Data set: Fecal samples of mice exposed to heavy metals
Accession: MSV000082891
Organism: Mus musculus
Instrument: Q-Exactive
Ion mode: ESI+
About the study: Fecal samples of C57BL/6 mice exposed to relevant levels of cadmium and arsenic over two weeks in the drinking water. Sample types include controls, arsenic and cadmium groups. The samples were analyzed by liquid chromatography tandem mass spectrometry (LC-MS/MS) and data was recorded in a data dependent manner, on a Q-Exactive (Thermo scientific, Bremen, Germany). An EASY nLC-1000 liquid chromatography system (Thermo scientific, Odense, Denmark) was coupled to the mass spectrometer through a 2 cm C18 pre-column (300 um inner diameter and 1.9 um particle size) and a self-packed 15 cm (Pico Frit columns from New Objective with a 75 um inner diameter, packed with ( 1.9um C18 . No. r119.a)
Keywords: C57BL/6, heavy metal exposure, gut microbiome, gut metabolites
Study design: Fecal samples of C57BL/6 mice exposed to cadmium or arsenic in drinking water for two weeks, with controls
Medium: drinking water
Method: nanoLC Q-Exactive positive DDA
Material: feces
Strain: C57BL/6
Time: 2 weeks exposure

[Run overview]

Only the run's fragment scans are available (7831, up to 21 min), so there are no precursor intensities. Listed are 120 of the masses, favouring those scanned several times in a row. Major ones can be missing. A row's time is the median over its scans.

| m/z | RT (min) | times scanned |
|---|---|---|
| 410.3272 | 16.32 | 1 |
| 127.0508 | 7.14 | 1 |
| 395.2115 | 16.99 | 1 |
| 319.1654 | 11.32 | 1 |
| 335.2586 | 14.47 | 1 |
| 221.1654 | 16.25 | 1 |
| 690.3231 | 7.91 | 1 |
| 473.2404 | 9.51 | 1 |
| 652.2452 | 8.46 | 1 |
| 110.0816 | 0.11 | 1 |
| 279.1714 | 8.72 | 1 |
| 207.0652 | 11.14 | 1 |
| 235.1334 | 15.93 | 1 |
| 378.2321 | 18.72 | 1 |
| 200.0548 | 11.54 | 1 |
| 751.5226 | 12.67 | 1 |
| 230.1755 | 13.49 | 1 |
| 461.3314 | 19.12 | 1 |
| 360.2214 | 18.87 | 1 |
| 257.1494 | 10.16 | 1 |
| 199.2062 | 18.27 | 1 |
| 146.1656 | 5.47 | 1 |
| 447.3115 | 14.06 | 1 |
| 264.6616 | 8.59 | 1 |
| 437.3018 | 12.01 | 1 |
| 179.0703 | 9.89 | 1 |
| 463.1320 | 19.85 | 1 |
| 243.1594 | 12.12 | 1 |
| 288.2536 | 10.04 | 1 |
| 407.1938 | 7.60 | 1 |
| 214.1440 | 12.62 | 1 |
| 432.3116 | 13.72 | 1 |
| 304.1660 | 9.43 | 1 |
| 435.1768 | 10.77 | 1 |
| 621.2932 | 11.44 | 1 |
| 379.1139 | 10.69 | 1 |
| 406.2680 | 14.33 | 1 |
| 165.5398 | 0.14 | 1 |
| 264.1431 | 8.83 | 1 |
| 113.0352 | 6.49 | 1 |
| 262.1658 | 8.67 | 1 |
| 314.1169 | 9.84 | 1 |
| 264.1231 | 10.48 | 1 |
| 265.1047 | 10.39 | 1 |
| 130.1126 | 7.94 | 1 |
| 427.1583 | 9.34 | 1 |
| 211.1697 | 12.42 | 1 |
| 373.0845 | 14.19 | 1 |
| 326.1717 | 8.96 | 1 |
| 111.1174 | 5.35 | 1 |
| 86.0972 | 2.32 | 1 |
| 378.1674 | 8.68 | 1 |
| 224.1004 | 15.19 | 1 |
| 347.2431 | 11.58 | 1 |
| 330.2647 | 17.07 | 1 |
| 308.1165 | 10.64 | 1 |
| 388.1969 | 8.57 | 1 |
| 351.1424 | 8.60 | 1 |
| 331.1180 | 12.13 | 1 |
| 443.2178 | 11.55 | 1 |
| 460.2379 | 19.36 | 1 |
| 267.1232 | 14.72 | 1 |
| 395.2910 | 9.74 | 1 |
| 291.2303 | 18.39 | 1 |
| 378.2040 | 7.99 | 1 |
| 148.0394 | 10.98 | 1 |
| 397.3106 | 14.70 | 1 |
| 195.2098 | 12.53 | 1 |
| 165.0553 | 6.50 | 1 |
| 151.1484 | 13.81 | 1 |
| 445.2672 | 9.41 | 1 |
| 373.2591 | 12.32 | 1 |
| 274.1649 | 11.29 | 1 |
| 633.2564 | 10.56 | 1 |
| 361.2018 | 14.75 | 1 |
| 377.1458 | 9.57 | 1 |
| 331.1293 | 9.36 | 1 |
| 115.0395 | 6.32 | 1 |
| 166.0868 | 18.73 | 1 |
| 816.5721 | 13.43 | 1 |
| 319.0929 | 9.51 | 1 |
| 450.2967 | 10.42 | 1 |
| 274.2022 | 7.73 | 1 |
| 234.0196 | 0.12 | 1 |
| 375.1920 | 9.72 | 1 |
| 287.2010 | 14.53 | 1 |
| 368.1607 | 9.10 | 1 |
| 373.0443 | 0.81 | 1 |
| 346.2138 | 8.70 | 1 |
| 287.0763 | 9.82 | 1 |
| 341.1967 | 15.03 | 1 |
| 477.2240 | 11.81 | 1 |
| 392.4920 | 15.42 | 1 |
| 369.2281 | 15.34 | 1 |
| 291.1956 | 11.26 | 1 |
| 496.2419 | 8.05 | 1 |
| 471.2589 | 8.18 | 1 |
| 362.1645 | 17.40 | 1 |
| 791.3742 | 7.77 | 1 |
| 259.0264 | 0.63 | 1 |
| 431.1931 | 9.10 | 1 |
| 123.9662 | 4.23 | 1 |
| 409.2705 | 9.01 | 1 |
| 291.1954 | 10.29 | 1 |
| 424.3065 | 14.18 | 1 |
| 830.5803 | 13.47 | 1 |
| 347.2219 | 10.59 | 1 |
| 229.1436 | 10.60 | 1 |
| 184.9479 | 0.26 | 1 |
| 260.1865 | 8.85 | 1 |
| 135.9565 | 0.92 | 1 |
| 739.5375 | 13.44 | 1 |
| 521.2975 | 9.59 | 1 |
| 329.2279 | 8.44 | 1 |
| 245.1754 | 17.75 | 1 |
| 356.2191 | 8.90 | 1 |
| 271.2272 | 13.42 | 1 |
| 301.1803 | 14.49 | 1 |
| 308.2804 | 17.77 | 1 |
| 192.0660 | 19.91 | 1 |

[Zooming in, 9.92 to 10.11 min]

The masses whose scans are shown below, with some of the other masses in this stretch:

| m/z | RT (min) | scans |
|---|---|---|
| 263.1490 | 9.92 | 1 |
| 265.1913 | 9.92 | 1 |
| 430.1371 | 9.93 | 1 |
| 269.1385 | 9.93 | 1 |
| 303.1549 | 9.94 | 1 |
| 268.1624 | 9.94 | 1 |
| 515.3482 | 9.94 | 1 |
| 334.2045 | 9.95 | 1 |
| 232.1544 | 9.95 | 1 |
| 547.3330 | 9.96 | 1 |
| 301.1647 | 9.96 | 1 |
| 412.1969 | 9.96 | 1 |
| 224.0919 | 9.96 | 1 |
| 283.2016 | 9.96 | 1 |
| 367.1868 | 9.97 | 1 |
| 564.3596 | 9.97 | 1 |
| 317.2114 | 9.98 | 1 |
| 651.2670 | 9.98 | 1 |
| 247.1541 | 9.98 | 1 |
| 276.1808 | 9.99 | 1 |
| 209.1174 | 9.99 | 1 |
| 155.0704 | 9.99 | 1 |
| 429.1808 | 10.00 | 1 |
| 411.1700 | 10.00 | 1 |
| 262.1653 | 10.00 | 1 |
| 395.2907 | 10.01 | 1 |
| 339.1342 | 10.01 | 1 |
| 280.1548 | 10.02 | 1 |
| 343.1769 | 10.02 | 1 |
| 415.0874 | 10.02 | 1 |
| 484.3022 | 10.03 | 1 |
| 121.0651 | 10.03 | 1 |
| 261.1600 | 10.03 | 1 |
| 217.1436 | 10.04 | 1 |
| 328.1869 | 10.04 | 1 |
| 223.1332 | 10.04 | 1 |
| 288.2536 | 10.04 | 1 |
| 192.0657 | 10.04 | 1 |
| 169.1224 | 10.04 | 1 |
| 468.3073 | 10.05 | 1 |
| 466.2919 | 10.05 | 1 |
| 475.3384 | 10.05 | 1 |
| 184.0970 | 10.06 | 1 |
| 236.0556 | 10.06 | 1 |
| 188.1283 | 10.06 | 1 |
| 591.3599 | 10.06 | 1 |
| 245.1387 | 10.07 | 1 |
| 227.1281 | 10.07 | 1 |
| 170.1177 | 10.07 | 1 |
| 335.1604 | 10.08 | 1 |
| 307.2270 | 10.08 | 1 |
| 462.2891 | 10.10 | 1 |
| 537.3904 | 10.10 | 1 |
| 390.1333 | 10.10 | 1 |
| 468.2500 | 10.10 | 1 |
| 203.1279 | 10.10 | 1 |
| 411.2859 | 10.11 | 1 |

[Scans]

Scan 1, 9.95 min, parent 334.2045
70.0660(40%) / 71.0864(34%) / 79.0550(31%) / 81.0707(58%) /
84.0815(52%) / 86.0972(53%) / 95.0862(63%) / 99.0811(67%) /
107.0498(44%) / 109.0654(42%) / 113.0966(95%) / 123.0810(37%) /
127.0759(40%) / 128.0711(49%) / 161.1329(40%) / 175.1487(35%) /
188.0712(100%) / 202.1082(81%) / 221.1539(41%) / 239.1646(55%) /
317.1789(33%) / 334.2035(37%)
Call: Ion formula probably C19H28NO4+.
Peak formulas, by exact mass: 70.0660 = C4H8N+ | 71.0864 = C5H11+ | 79.0550 = C6H7+ | 81.0707 = C6H9+ | 84.0815 = C5H10N+ | 86.0972 = C5H12N+ | 95.0862 = C7H11+ | 99.0811 = C6H11O+ | 107.0498 = C7H7O+ | 109.0654 = C7H9O+ | 113.0966 = C7H13O+ | 123.0810 = C8H11O+ | 127.0759 = C7H11O2+ | 128.0711 = C6H10NO2+ | 161.1329 = C12H17+ (C7H11NO4 lost) | 175.1487 = C13H19+ (C6H9NO4 lost) | 188.0712 = C11H10NO2+ (C8H18O2 lost) | 202.1082 = C9H16NO4+ (C10H12 lost) | 221.1539 = C14H21O2+ (C5H7NO2 lost) | 239.1646 = C14H23O3+ (C5H5NO lost) | 334.2035 = C19H28NO4+ precursor

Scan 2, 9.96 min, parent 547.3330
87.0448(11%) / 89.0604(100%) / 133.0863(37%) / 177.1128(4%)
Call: [M+H]+ of C24H50O13, probably dodecaethylene glycol, OCCOCCOCCOCCOCCOCCOCCOCCOCCOCCOCCOCCO. Class: Organooxygen compounds.
Chance of each structure for C24H50O13 [M+H]+: dodecaethylene glycol, OCCOCCOCCOCCOCCOCCOCCOCCOCCOCCOCCOCCO (84%) | not listed (16%)
Peak formulas, by exact mass: 87.0448 = C4H7O2+ | 89.0604 = C4H9O2+ | 133.0863 = C6H13O3+

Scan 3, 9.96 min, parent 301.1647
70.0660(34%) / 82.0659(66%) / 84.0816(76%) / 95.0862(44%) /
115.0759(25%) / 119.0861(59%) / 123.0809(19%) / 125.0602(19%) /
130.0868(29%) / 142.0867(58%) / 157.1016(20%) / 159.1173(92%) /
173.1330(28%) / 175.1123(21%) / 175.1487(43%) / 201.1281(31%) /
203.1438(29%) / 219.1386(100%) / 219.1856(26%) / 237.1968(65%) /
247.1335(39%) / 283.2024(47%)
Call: Precursor loses 3 H2O to 247.1335. By mass alone: 119.0861 C9H11+, 95.0862 C7H11+, 84.0816 C5H10N+, 82.0659 C5H8N+, 70.0660 C4H8N+.

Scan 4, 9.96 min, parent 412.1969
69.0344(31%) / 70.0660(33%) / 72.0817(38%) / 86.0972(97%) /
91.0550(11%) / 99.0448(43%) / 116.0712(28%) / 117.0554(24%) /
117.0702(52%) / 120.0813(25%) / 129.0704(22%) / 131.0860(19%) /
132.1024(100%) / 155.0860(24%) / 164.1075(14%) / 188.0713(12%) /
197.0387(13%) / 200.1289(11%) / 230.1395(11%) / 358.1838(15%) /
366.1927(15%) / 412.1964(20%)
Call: C20H30NO8+; most likely C20H29NO8 as [M+H]+. No structure assigned.
Peak formulas, by exact mass: 69.0344 = C4H5O+ | 70.0660 = C4H8N+ | 72.0817 = C4H10N+ | 86.0972 = C5H12N+ | 91.0550 = C7H7+ | 99.0448 = C5H7O2+ | 116.0712 = C5H10NO2+ | 117.0554 = C5H9O3+ | 117.0702 = C9H9+ | 120.0813 = C8H10N+ | 129.0704 = C10H9+ | 131.0860 = C10H11+ | 132.1024 = C6H14NO2+ | 155.0860 = C12H11+ | 164.1075 = C10H14NO+ | 188.0713 = C11H10NO2+ | 200.1289 = C10H18NO3+ | 230.1395 = C11H20NO4+ (C9H10O4 lost) | 366.1927 = C19H28NO6+ (CH2O2 lost) | 412.1964 = C20H30NO8+ precursor

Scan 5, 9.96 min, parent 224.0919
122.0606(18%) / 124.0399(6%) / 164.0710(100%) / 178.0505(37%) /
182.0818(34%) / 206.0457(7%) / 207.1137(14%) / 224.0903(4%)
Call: C11H14NO4+; most likely C11H13NO4 as [M+H]+. No structure assigned. Class: Phenylpropanoic acids.
Chance of each structure for C11H13NO4 [M+H]+: 3-(3-acetamido-4-hydroxyphenyl)propanoic acid, CC(=O)Nc1cc(CCC(=O)O)ccc1O (25%) | not listed (75%)
Peak formulas, by exact mass: 122.0606 = C7H8NO+ (C4H6O3 lost) | 124.0399 = C6H6NO2+ (C5H8O2 lost) | 164.0710 = C9H10NO2+ (C2H4O2 lost) | 178.0505 = C9H8NO3+ (C2H6O lost) | 182.0818 = C9H12NO3+ (C2H2O lost) | 224.0903 = C11H14NO4+ precursor

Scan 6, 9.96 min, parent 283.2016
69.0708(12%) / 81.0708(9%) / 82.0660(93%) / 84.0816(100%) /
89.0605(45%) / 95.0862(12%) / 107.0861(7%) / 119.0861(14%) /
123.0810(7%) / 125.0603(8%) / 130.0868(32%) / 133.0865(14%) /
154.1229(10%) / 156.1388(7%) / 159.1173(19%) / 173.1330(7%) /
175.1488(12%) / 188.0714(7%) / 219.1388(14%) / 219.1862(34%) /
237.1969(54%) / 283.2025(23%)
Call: Ion formula C15H27N2O3+; adduct and structure open. Class: Carboxylic acids and derivatives. A better scan would help confirm this.
Peak formulas, by exact mass: 69.0708 = C5H9+ | 81.0708 = C6H9+ | 82.0660 = C5H8N+ | 84.0816 = C5H10N+ (C10H17NO3 lost) | 95.0862 = C7H11+ (C8H16N2O3 lost) | 107.0861 = C8H11+ (C7H16N2O3 lost) | 119.0861 = C9H11+ (C6H16N2O3 lost) | 123.0810 = C8H11O+ (C7H16N2O2 lost) | 125.0603 = C7H9O2+ (C8H18N2O lost) | 130.0868 = C6H12NO2+ (C9H15NO lost) | 154.1229 = C9H16NO+ (C6H11NO2 lost) | 156.1388 = C9H18NO+ (C6H9NO2 lost) | 159.1173 = C12H15+ | 173.1330 = C13H17+ | 175.1488 = C13H19+ (C2H8N2O3 lost) | 219.1388 = C14H19O2+ | 219.1862 = C14H23N2+ (CH2O2 + H2O lost) | 237.1969 = C14H25N2O+ (CH2O2 lost) | 283.2025 = C15H27N2O3+ precursor

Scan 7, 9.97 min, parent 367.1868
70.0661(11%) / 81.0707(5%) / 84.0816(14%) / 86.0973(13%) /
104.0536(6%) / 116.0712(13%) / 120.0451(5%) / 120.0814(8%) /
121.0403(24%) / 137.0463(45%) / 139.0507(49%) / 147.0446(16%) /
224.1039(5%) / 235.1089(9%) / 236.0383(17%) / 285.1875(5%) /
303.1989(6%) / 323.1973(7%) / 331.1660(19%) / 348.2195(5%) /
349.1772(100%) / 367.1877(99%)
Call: Ion formula probably C18H27N2O6+.
Peak formulas, by exact mass: 70.0661 = C4H8N+ | 81.0707 = C6H9+ | 84.0816 = C5H10N+ | 86.0973 = C5H12N+ | 116.0712 = C5H10NO2+ | 120.0451 = C7H6NO+ | 120.0814 = C8H10N+ | 121.0403 = C6H5N2O+ | 139.0507 = C6H7N2O2+ | 147.0446 = C9H7O2+ | 235.1089 = C12H15N2O3+ (C6H12O3 lost) | 323.1973 = C17H27N2O4+ (CO2 lost) | 331.1660 = C18H23N2O4+ (2 H2O lost) | 349.1772 = C18H25N2O5+ (H2O lost) | 367.1877 = C18H27N2O6+ precursor

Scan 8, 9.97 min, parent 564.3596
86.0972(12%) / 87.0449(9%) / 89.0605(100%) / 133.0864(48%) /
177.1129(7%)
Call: Elutes with scan 2, and the two masses fit one molecule, C24H50O13, as [M+H]+ there and [M+NH4]+ here. The ion is then C24H54NO13+.
Peak formulas, by exact mass: 87.0449 = C4H7O2+ | 89.0605 = C4H9O2+ | 133.0864 = C6H13O3+ | 177.1129 = C8H17O4+

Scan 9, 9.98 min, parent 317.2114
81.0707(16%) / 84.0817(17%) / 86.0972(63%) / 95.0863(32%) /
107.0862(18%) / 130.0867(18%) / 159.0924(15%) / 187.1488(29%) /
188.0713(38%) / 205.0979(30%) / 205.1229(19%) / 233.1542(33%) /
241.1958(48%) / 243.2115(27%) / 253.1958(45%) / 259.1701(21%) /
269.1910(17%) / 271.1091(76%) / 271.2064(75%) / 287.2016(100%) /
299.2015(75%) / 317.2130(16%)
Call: Precursor loses H2O to 299.2015, CH2O to 287.2016, CH2O2 to 271.2064, CH2O2 + H2O to 253.1958. By mass alone: 107.0862 C8H11+, 95.0863 C7H11+, 86.0972 C5H12N+, 84.0817 C5H10N+, 81.0707 C6H9+.

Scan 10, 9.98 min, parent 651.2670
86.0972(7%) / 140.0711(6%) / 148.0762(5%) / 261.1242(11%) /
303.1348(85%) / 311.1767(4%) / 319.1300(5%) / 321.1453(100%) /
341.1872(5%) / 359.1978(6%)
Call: Ion formula probably C33H39N4O10+.
Peak formulas, by exact mass: 86.0972 = C5H12N+ | 140.0711 = C7H10NO2+ | 148.0762 = C9H10NO+ | 261.1242 = C14H17N2O3+ | 303.1348 = C16H19N2O4+ | 311.1767 = C19H23N2O2+ | 319.1300 = C16H19N2O5+ | 321.1453 = C16H21N2O5+ | 341.1872 = C20H25N2O3+ | 359.1978 = C20H27N2O4+

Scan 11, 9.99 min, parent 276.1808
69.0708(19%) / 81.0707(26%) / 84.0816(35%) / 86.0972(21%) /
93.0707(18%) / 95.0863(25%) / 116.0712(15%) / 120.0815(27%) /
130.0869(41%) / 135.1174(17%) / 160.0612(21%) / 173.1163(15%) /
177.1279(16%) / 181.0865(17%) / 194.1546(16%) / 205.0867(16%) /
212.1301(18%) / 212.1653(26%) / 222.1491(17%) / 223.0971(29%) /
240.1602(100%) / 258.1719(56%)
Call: C13H26NO5+; most likely C13H25NO5 as [M+H]+. No structure assigned.
Peak formulas, by exact mass: 69.0708 = C5H9+ | 81.0707 = C6H9+ (C7H17NO5 lost) | 84.0816 = C5H10N+ (C8H16O5 lost) | 86.0972 = C5H12N+ (C8H14O5 lost) | 93.0707 = C7H9+ | 95.0863 = C7H11+ (C6H15NO5 lost) | 116.0712 = C5H10NO2+ (C8H16O3 lost) | 120.0815 = C8H10N+ | 130.0869 = C6H12NO2+ (C7H14O3 lost) | 135.1174 = C10H15+ | 160.0612 = C6H10NO4+ (C7H16O lost) | 177.1279 = C12H17O+ | 181.0865 = C10H13O3+ | 194.1546 = C12H20NO+ | 212.1301 = C11H18NO3+ | 212.1653 = C12H22NO2+ (CH2O2 + H2O lost) | 222.1491 = C13H20NO2+ (3 H2O lost) | 240.1602 = C13H22NO3+ (2 H2O lost) | 258.1719 = C13H24NO4+ (H2O lost)

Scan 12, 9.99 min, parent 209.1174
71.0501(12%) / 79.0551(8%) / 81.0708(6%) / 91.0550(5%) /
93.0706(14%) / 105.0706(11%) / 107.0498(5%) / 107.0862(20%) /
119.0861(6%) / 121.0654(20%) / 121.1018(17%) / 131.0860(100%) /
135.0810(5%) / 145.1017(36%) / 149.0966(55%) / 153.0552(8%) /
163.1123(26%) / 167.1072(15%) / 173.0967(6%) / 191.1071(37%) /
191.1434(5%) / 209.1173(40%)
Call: Ion formula C12H17O3+; adduct and structure open.
Peak formulas, by exact mass: 71.0501 = C4H7O+ (C8H10O2 lost) | 79.0551 = C6H7+ (C6H10O3 lost) | 81.0708 = C6H9+ (C6H8O3 lost) | 91.0550 = C7H7+ (C5H10O3 lost) | 93.0706 = C7H9+ (C5H8O3 lost) | 105.0706 = C8H9+ (C4H8O3 lost) | 107.0498 = C7H7O+ (C5H10O2 lost) | 107.0862 = C8H11+ (C4H6O3 lost) | 119.0861 = C9H11+ (C3H6O3 lost) | 121.0654 = C8H9O+ (C4H8O2 lost) | 121.1018 = C9H13+ (C3H4O3 lost) | 131.0860 = C10H11+ (C2H6O3 lost) | 135.0810 = C9H11O+ (C3H6O2 lost) | 145.1017 = C11H13+ (CH2O2 + H2O lost) | 149.0966 = C10H13O+ (C2H4O2 lost) | 153.0552 = C8H9O3+ (C4H8 lost) | 163.1123 = C11H15O+ (CH2O2 lost) | 167.1072 = C10H15O2+ (C2H2O lost) | 173.0967 = C12H13O+ (2 H2O lost) | 191.1071 = C12H15O2+ (H2O lost) | 209.1173 = C12H17O3+ precursor

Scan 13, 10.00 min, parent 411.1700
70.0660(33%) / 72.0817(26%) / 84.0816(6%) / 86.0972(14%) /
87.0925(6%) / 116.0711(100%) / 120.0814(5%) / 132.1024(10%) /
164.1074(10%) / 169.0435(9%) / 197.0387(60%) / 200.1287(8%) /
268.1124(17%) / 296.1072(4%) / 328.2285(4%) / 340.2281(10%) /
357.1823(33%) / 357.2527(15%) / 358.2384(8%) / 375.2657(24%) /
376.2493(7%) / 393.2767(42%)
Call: By mass alone: 116.0711 C5H10NO2+, 87.0925 C4H11N2+, 86.0972 C5H12N+, 84.0816 C5H10N+, 72.0817 C4H10N+, 70.0660 C4H8N+.

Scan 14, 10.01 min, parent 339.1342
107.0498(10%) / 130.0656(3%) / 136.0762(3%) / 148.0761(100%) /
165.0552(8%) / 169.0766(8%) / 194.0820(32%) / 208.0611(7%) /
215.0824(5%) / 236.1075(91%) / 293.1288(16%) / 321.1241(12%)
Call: C19H19N2O4+; most likely C19H18N2O4 as [M+H]+. No structure assigned. Class: Carboxylic acids and derivatives.
Chance of each structure for C19H18N2O4 [M+H]+: O=C(CNC(Cc1ccc(O)cc1)C(=O)O)c1c[nH]c2ccccc12 (in silico) (11%) | not listed (89%)
Peak formulas, by exact mass: 107.0498 = C7H7O+ | 148.0761 = C9H10NO+ (C10H9NO3 lost) | 165.0552 = C9H9O3+ (C10H10N2O lost) | 169.0766 = C11H9N2+ (C8H10O4 lost) | 194.0820 = C10H12NO3+ (C9H7NO lost) | 208.0611 = C10H10NO4+ (C9H9N lost) | 215.0824 = C12H11N2O2+ (C7H8O2 lost) | 236.1075 = C16H14NO+ (C3H5NO3 lost) | 293.1288 = C18H17N2O2+ (CH2O2 lost) | 321.1241 = C19H17N2O3+ (H2O lost)

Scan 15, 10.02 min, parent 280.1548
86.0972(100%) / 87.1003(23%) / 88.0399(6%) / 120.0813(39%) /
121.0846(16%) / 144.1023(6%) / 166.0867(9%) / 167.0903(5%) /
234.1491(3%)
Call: Ion formula C15H22NO4+; adduct and structure open. Class: Carboxylic acids and derivatives.
Peak formulas, by exact mass: 86.0972 = C5H12N+ (C10H10O4 lost) | 88.0399 = C3H6NO2+ (C12H16O2 lost) | 120.0813 = C8H10N+ (C7H12O4 lost) | 144.1023 = C7H14NO2+ (C8H8O2 lost) | 166.0867 = C9H12NO2+ (C6H10O2 lost)

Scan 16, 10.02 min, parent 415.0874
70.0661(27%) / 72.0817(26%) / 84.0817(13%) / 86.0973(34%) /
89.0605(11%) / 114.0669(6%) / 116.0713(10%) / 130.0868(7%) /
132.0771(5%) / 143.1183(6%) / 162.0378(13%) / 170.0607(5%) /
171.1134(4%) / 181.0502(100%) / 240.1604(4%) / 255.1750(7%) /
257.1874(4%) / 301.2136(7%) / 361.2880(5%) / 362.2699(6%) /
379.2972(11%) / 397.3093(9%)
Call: By mass alone: 116.0713 C5H10NO2+, 89.0605 C4H9O2+, 86.0973 C5H12N+, 84.0817 C5H10N+, 72.0817 C4H10N+, 70.0661 C4H8N+. Ranked ion formulas (unconfirmed): C11H20N4O11P+ 0.23.

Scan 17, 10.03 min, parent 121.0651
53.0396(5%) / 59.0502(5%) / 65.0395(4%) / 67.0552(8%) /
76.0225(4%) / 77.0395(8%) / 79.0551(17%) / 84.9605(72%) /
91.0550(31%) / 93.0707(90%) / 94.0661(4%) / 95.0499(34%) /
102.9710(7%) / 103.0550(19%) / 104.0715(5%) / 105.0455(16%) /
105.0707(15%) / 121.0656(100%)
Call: Ion formula C8H9O+; adduct and structure open. Possibly formed in the source.
Peak formulas, by exact mass: 53.0396 = C4H5+ (C4H4O lost) | 65.0395 = C5H5+ (C3H4O lost) | 67.0552 = C5H7+ (C3H2O lost) | 77.0395 = C6H5+ (C2H4O lost) | 79.0551 = C6H7+ (C2H2O lost) | 91.0550 = C7H7+ (CH2O lost) | 93.0707 = C7H9+ (CO lost) | 95.0499 = C6H7O+ (C2H2 lost) | 103.0550 = C8H7+ (H2O lost) | 121.0656 = C8H9O+ precursor

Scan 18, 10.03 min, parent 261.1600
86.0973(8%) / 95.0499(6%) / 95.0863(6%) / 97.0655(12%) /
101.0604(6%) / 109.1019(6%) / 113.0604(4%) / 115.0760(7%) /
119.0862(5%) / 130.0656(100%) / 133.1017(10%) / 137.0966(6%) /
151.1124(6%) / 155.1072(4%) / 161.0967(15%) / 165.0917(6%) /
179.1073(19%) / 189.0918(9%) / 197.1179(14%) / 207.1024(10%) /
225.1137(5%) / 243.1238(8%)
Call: Ion formula probably C15H21N2O2+.
Peak formulas, by exact mass: 86.0973 = C5H12N+ (C10H9NO2 lost) | 95.0499 = C6H7O+ (C9H14N2O lost) | 95.0863 = C7H11+ (C8H10N2O2 lost) | 97.0655 = C6H9O+ (C9H12N2O lost) | 101.0604 = C5H9O2+ (C10H12N2 lost) | 109.1019 = C8H13+ (C7H8N2O2 lost) | 113.0604 = C6H9O2+ (C9H12N2 lost) | 115.0760 = C6H11O2+ (C9H10N2 lost) | 119.0862 = C9H11+ (C6H10N2O2 lost) | 130.0656 = C9H8N+ (C6H13NO2 lost) | 133.1017 = C10H13+ (C5H8N2O2 lost) | 137.0966 = C9H13O+ (C6H8N2O lost) | 151.1124 = C10H15O+ (C5H6N2O lost) | 155.1072 = C9H15O2+ (C6H6N2 lost) | 161.0967 = C11H13O+ (C4H8N2O lost) | 165.0917 = C10H13O2+ (C5H8N2 lost) | 179.1073 = C11H15O2+ (C4H6N2 lost) | 189.0918 = C12H13O2+ (C3H8N2 lost)

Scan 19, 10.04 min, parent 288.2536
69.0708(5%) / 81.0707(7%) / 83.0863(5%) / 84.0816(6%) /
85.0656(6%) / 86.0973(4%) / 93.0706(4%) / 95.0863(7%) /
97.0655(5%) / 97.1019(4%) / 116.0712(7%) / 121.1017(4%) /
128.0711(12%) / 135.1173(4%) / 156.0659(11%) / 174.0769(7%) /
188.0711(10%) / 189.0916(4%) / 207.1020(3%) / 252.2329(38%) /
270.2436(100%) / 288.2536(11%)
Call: Ion formula probably C16H34NO3+.
Peak formulas, by exact mass: 69.0708 = C5H9+ | 81.0707 = C6H9+ | 83.0863 = C6H11+ | 84.0816 = C5H10N+ | 85.0656 = C5H9O+ | 86.0973 = C5H12N+ | 93.0706 = C7H9+ | 95.0863 = C7H11+ | 97.0655 = C6H9O+ | 97.1019 = C7H13+ (C9H21NO3 lost) | 116.0712 = C5H10NO2+ (C11H24O lost) | 128.0711 = C6H10NO2+ | 135.1173 = C10H15+ | 252.2329 = C16H30NO+ (2 H2O lost) | 270.2436 = C16H32NO2+ (H2O lost) | 288.2536 = C16H34NO3+ precursor

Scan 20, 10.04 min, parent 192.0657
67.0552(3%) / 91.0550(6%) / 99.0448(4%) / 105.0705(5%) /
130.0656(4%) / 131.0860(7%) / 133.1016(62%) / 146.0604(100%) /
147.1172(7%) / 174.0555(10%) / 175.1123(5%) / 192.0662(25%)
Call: C10H10NO3+; most likely C10H9NO3 as [M+H]+. No structure assigned.
Chance of each structure for C10H9NO3 [M+H]+: 5-hydroxyindole-3-acetic acid, O=C(O)Cc1c[nH]c2ccc(O)cc12 (43%) | (2-oxo-2,3-dihydro-1H-indol-3-yl)acetic acid, O=C(O)CC1C(O)=Nc2ccccc21 (12%) | not listed (45%)
Peak formulas, by exact mass: 91.0550 = C7H7+ (C3H3NO3 lost) | 105.0705 = C8H9+ (C2HNO3 lost) | 130.0656 = C9H8N+ (CH2O3 lost) | 146.0604 = C9H8NO+ (CH2O2 lost) | 174.0555 = C10H8NO2+ (H2O lost) | 192.0662 = C10H10NO3+ precursor

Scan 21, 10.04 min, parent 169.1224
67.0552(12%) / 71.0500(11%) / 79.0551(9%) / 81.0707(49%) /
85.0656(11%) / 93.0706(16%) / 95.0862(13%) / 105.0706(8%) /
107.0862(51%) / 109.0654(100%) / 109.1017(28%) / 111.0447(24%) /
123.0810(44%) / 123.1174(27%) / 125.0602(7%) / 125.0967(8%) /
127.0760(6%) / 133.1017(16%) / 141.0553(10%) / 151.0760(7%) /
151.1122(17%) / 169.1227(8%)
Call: Ion formula C10H17O2+; adduct and structure open.
Peak formulas, by exact mass: 67.0552 = C5H7+ (C5H10O2 lost) | 71.0500 = C4H7O+ (C6H10O lost) | 79.0551 = C6H7+ (C4H10O2 lost) | 81.0707 = C6H9+ (C4H8O2 lost) | 85.0656 = C5H9O+ (C5H8O lost) | 93.0706 = C7H9+ (C3H8O2 lost) | 95.0862 = C7H11+ (C3H6O2 lost) | 105.0706 = C8H9+ | 107.0862 = C8H11+ (C2H6O2 lost) | 109.0654 = C7H9O+ (C3H8O lost) | 109.1017 = C8H13+ (C2H4O2 lost) | 111.0447 = C6H7O2+ (C4H10 lost) | 123.0810 = C8H11O+ (C2H6O lost) | 123.1174 = C9H15+ (CH2O2 lost) | 125.0602 = C7H9O2+ (C3H8 lost) | 125.0967 = C8H13O+ (C2H4O lost) | 127.0760 = C7H11O2+ (C3H6 lost) | 133.1017 = C10H13+ (2 H2O lost) | 151.1122 = C10H15O+ (H2O lost) | 169.1227 = C10H17O2+ precursor

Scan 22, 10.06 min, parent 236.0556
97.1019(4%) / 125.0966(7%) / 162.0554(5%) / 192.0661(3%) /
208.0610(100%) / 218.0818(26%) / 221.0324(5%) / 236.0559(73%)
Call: C11H10NO5+; most likely C11H9NO5 as [M+H]+. No structure assigned.
Peak formulas, by exact mass: 162.0554 = C9H8NO2+ (C2H2O3 lost) | 208.0610 = C10H10NO4+ (CO lost) | 236.0559 = C11H10NO5+ precursor

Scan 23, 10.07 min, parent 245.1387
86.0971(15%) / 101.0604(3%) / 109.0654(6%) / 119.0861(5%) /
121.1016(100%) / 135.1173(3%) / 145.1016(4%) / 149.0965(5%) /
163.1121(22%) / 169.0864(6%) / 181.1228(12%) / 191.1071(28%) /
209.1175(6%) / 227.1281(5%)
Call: Ion C12H21O5+; neutral C12H20O5, RDBE 3; structure open.
Peak formulas, by exact mass: 109.0654 = C7H9O+ (C5H12O4 lost) | 119.0861 = C9H11+ | 121.1016 = C9H13+ (C3H8O5 lost) | 149.0965 = C10H13O+ | 163.1121 = C11H15O+ | 169.0864 = C9H13O3+ (C3H8O2 lost) | 181.1228 = C11H17O2+ (CH2O2 + H2O lost) | 191.1071 = C12H15O2+ (3 H2O lost) | 209.1175 = C12H17O3+ (2 H2O lost) | 227.1281 = C12H19O4+ (H2O lost)

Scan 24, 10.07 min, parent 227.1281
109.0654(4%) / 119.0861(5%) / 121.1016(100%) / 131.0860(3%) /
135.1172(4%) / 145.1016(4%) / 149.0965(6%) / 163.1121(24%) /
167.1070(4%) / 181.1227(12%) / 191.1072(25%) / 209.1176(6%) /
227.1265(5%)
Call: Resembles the [M+H]+ spectrum of 2-Methyl-3-methoxy-4-phenylbutyric acid (COC(Cc1ccccc1)C(C)C(=O)O, m/z 209.1172); the precursor differs by +H2O. Ion formula C12H19O4+. Suggests water added: a hydrated form, or a less dehydrated ion of the same compound. The link is tentative.
Peak formulas, by exact mass: 109.0654 = C7H9O+ (C5H10O3 lost) | 119.0861 = C9H11+ (C3H8O4 lost) | 121.1016 = C9H13+ (C3H6O4 lost) | 131.0860 = C10H11+ | 135.1172 = C10H15+ (C2H4O4 lost) | 145.1016 = C11H13+ | 149.0965 = C10H13O+ (C2H6O3 lost) | 163.1121 = C11H15O+ (CH2O2 + H2O lost) | 167.1070 = C10H15O2+ (C2H4O2 lost) | 181.1227 = C11H17O2+ (CH2O2 lost) | 191.1072 = C12H15O2+ (2 H2O lost) | 209.1176 = C12H17O3+ (H2O lost) | 227.1265 = C12H19O4+ precursor

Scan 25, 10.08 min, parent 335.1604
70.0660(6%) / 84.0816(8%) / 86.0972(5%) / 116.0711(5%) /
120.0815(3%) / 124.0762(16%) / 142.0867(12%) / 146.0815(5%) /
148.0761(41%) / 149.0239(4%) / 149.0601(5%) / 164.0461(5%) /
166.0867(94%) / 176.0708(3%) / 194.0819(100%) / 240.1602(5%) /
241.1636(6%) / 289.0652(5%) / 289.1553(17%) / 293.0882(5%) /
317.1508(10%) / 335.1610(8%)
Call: C17H23N2O5+; most likely C17H22N2O5 as [M+H]+. No structure assigned.
Peak formulas, by exact mass: 70.0660 = C4H8N+ | 84.0816 = C5H10N+ | 86.0972 = C5H12N+ | 116.0711 = C5H10NO2+ | 124.0762 = C7H10NO+ | 142.0867 = C7H12NO2+ (C10H11NO3 lost) | 146.0815 = C6H12NO3+ (C11H11NO2 lost) | 148.0761 = C9H10NO+ (C8H13NO4 lost) | 149.0601 = C9H9O2+ (C8H14N2O3 lost) | 166.0867 = C9H12NO2+ (C8H11NO3 lost) | 194.0819 = C10H12NO3+ (C7H11NO2 lost) | 289.1553 = C16H21N2O3+ (CH2O2 lost) | 317.1508 = C17H21N2O4+ (H2O lost) | 335.1610 = C17H23N2O5+ precursor

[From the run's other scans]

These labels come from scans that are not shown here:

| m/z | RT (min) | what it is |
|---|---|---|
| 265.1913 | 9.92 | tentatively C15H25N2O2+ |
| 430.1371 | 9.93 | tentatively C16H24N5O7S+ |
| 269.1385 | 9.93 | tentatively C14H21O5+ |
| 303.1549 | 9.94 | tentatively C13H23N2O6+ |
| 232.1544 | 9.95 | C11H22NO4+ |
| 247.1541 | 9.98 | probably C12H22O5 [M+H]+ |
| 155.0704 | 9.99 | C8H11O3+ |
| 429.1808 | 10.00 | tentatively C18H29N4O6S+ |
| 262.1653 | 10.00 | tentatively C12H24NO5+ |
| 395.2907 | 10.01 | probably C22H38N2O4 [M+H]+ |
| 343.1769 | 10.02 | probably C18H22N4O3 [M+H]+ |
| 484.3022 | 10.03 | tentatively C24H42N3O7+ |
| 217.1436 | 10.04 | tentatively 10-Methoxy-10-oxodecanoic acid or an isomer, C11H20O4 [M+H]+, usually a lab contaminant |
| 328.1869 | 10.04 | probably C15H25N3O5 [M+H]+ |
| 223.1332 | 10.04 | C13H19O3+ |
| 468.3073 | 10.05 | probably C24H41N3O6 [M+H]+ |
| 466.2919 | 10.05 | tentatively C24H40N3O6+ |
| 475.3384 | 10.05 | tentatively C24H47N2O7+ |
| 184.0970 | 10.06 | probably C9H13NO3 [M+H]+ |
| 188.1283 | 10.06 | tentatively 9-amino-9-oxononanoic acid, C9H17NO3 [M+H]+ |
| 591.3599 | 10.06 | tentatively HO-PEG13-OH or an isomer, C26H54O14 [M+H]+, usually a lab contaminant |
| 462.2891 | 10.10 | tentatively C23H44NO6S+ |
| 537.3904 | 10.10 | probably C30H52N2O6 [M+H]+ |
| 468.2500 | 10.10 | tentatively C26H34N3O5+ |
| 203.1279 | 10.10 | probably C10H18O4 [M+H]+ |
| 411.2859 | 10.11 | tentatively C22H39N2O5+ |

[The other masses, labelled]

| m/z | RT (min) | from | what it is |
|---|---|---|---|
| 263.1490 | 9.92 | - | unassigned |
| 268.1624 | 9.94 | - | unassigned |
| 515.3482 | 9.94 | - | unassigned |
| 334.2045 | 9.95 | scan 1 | tentatively C19H28NO4+ |
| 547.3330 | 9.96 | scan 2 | likely dodecaethylene glycol, C24H50O13 [M+H]+, usually a lab contaminant |
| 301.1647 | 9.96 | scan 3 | unassigned |
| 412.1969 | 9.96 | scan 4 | probably C20H29NO8 [M+H]+ |
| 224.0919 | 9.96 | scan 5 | probably C11H13NO4 [M+H]+ |
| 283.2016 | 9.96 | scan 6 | probably C15H27N2O3+ |
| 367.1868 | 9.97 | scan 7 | tentatively C18H27N2O6+ |
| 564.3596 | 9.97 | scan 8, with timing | probably [M+NH4]+ of the molecule that gives 547.3330 (likely dodecaethylene glycol), usually a lab contaminant |
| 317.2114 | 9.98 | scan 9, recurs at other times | unassigned (perhaps background, or a peak's tail) |
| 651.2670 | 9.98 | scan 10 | tentatively C33H39N4O10+ |
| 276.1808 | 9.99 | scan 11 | probably C13H25NO5 [M+H]+ |
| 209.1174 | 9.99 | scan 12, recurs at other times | C12H17O3+ (perhaps background, or a peak's tail) |
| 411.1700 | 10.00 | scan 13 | unassigned |
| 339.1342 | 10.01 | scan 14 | probably C19H18N2O4 [M+H]+ |
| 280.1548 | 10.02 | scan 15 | C15H22NO4+ |
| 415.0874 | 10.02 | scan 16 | unassigned |
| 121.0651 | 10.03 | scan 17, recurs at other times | C8H9O+ (perhaps background, or a peak's tail) |
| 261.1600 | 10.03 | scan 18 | tentatively C15H21N2O2+ |
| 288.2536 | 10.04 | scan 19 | tentatively C16H34NO3+ |
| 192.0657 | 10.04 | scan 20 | probably C10H9NO3 [M+H]+ |
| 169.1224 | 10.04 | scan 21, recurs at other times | C10H17O2+ (perhaps background, or a peak's tail) |
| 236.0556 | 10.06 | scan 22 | probably C11H9NO5 [M+H]+ |
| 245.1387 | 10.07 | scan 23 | C12H21O5+ |
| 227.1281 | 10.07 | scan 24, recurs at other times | C12H19O4+ (perhaps background, or a peak's tail) |
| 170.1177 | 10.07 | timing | probably [M+H-H2O]+ of the molecule that gives 188.1283 (tentatively 9-amino-9-oxononanoic acid) |
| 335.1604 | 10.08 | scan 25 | probably C17H22N2O5 [M+H]+ |
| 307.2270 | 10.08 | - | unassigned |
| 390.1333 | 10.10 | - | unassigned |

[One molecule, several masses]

- At 9.96 min, 2 masses probably come from one molecule, likely dodecaethylene glycol (C24H50O13), usually a lab contaminant: 547.3330 [M+H]+ and 564.3596 [M+NH4]+.
- At 10.06 min, 2 masses probably come from one molecule, tentatively 9-amino-9-oxononanoic acid (C9H17NO3): 188.1283 [M+H]+ and 170.1177 [M+H-H2O]+.